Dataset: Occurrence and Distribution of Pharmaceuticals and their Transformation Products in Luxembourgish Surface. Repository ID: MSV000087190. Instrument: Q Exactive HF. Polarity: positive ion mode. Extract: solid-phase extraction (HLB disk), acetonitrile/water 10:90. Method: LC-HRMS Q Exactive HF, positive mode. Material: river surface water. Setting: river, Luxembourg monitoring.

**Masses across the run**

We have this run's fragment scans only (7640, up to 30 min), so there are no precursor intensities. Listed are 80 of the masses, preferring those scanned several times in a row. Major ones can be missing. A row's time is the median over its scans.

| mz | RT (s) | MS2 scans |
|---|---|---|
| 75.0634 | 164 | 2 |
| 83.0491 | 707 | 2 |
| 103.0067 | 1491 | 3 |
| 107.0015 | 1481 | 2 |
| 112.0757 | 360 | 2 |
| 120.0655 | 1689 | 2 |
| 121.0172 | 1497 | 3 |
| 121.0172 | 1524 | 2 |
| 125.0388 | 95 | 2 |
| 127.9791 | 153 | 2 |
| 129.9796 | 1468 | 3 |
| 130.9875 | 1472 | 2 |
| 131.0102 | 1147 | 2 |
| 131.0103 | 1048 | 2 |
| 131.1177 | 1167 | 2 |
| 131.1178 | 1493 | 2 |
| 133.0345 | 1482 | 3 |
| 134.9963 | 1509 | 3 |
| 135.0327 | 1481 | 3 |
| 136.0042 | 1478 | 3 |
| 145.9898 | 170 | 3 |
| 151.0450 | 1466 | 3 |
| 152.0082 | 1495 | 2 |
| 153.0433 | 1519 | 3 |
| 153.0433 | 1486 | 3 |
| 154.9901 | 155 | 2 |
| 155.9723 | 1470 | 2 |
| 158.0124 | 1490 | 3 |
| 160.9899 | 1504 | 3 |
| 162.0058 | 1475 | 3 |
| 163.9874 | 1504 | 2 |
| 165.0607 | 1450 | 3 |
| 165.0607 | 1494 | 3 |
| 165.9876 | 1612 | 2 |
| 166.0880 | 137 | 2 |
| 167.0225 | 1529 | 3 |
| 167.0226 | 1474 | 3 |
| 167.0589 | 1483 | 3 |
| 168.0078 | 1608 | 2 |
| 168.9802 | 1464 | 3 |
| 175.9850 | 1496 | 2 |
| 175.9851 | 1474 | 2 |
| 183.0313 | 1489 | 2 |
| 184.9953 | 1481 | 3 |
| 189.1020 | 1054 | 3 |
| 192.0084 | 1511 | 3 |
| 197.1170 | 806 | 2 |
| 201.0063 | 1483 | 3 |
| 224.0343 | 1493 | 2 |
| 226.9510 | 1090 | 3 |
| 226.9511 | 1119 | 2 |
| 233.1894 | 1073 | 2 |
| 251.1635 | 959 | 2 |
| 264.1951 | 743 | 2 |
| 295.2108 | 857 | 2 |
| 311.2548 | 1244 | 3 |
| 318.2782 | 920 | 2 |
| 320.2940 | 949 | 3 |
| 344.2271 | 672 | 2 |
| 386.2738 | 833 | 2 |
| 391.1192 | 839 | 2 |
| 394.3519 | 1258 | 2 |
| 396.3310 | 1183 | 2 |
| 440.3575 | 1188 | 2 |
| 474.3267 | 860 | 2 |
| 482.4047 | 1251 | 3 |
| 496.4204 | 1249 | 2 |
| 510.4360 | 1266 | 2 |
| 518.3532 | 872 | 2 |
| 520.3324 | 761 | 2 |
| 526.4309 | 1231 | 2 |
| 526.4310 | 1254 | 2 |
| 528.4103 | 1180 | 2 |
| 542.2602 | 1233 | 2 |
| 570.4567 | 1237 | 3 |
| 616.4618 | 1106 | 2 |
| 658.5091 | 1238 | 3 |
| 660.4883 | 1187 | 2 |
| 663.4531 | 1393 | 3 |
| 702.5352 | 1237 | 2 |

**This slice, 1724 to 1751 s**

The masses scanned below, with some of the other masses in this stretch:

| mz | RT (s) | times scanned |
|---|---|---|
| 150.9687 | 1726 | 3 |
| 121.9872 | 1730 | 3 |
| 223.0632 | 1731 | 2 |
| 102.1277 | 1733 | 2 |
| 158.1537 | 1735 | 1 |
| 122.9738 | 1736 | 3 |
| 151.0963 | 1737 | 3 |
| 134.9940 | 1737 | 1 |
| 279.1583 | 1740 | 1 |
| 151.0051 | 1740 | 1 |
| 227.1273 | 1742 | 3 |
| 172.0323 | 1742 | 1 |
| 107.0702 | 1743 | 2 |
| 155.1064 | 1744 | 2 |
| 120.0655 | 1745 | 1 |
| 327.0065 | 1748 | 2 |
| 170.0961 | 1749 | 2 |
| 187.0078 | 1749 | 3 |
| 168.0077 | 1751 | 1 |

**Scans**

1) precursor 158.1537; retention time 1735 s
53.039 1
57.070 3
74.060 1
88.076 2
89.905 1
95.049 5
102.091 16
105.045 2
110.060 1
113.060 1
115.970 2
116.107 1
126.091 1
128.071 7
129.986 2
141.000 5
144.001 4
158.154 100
Best ion formula, uncertain: C9H20NO+.

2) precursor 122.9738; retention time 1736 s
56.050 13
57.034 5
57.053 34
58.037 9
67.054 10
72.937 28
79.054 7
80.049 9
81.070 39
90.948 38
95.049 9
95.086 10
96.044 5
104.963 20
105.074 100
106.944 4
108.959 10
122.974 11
Mass differences fit H2O to 104.963, CH4O to 90.948. No confident formula. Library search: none.

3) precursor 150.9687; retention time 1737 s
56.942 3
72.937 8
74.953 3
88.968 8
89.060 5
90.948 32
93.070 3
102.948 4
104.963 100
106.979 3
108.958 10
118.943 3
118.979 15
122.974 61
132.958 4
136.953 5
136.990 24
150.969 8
Likely inorganic or metal-containing ion. (p = 0.80)

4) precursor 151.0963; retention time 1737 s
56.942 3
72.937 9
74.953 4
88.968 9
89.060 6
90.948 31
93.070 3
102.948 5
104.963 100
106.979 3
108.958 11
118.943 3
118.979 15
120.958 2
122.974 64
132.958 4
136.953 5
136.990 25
Ion C6H15O4+, likely [M+H]+ of C6H14O4; structure open. Some main peaks are unassigned, so the spectrum may be mixed.

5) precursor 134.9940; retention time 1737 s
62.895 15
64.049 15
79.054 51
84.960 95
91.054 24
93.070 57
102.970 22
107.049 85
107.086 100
No confident formula. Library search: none.

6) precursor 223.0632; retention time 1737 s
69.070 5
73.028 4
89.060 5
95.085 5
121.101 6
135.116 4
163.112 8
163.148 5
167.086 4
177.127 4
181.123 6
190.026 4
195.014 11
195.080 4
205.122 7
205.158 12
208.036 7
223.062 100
By mass alone: 95.085 C7H11+, 89.060 C4H9O2+, 73.028 C3H5O2+, 69.070 C5H9+. Often a marker: 89.060 (polyethylene glycol unit); isomers are possible. No confident formula. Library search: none.

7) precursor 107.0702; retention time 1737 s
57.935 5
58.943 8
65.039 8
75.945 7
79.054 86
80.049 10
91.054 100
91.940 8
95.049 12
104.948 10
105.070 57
The ion is C4H11O3+. This scan alone may not settle the call.

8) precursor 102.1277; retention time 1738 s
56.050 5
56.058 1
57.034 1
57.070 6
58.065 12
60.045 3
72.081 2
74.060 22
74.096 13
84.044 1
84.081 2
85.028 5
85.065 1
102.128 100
Ion C6H16N+, likely [M+H]+ of C6H15N; structure open.

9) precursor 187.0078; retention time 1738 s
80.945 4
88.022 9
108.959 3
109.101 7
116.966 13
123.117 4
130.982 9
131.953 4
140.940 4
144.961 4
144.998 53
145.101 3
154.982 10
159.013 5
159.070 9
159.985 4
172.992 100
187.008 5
Mass differences fit C2H2O to 144.998. No confident formula. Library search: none.

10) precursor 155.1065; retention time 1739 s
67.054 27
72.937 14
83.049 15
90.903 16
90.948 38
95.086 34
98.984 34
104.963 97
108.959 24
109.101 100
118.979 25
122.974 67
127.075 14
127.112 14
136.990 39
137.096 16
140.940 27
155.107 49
Ion C9H15O2+, likely [M+H]+ of C9H14O2; structure open.

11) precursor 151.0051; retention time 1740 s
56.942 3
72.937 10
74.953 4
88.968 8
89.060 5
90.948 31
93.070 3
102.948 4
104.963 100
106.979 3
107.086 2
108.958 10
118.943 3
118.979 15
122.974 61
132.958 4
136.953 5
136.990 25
Likely inorganic or metal-containing ion. (p = 0.80)

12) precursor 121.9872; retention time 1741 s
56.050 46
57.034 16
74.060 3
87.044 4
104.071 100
No confident formula. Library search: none.

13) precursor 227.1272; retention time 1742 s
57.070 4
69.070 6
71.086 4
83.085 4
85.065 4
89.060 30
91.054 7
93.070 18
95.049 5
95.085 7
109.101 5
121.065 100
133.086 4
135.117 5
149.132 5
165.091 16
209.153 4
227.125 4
Ion C12H19O4+, likely [M+H]+ of C12H18O4; structure open. (p = 0.81).
Candidates for C12H18O4 [M+H]+, with the chance of each: 2-[2-(2-phenoxyethoxy)ethoxy]ethanol, OCCOCCOCCOc1ccccc1 (0.29); not listed (0.71)
Peaks: 57.070 = C4H9+; 69.070 = C5H9+; 83.085 = C6H11+; 85.065 = C5H9O+; 89.060 = C4H9O2+; 91.054 = C7H7+; 93.070 = C7H9+; 95.049 = C6H7O+; 95.085 = C7H11+; 109.101 = C8H13+; 121.065 = C8H9O+; 133.086 = C6H13O3+; 135.117 = C10H15+; 149.132 = C11H17+; 165.091 = C10H13O2+; 227.125 = C12H19O4+ (precursor)

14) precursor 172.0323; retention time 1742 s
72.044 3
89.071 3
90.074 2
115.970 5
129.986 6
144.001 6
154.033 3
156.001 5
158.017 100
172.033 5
Likely metal adduct ion. (p = 0.56)

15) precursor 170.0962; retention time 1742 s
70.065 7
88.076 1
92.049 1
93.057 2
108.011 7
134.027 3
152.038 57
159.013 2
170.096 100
Likely calcium adduct ion: CaC6H16N3+. (p = 0.72)

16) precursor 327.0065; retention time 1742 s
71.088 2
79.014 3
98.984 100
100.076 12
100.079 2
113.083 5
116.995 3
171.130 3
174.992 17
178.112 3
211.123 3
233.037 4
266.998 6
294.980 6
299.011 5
Best ion formula, uncertain: C9H19Cl3O4P+. (p = 0.84). Likely class: Organic phosphoric acids and derivatives. This scan alone may not settle the call.
Candidates for C9H18Cl3O4P [M+H]+, with the chance of each: Tris(1-chloro-2-propyl)phosphate, CC(CCl)OP(=O)(OC(C)CCl)OC(C)CCl (0.25); Tris(2-chloropropyl) phosphate, CC(Cl)COP(=O)(OCC(C)Cl)OCC(C)Cl (0.03); not listed (0.72)
Peaks: 294.980 = C8H15Cl3O3P+; 299.011 = C8H19Cl3O3P+

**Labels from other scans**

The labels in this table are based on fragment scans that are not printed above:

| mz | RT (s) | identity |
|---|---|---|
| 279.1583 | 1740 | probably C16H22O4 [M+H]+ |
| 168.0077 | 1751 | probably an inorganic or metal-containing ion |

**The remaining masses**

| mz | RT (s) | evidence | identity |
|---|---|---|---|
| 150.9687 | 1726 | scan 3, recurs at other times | probably an inorganic or metal-containing ion (perhaps background, or a peak's tail) |
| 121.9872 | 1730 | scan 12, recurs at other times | no label (perhaps background, or a peak's tail) |
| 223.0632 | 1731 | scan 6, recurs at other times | no label (perhaps background, or a peak's tail) |
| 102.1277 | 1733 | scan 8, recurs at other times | probably C6H15N [M+H]+ (perhaps background, or a peak's tail) |
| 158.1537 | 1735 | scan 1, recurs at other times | tentatively C9H20NO+ (perhaps background, or a peak's tail) |
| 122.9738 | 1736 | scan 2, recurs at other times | no label (perhaps background, or a peak's tail) |
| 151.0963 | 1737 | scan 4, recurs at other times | probably C6H14O4 [M+H]+ (the spectrum may be mixed) (perhaps background, or a peak's tail) |
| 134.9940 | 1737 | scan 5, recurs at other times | no label (perhaps background, or a peak's tail) |
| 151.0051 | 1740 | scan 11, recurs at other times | probably an inorganic or metal-containing ion (perhaps background, or a peak's tail) |
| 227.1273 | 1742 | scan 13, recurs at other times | probably C12H18O4 [M+H]+ (perhaps background, or a peak's tail) |
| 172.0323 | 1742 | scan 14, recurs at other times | probably a metal adduct ion (perhaps background, or a peak's tail) |
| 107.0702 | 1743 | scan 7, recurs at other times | probably C4H11O3+ (perhaps background, or a peak's tail) |
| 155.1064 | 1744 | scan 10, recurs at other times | probably C9H14O2 [M+H]+ (perhaps background, or a peak's tail) |
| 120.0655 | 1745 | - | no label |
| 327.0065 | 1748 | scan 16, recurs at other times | tentatively C9H19Cl3O4P+ (perhaps background, or a peak's tail) |
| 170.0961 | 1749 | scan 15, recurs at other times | probably a calcium adduct ion (perhaps background, or a peak's tail) |
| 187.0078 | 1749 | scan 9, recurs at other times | no label (perhaps background, or a peak's tail) |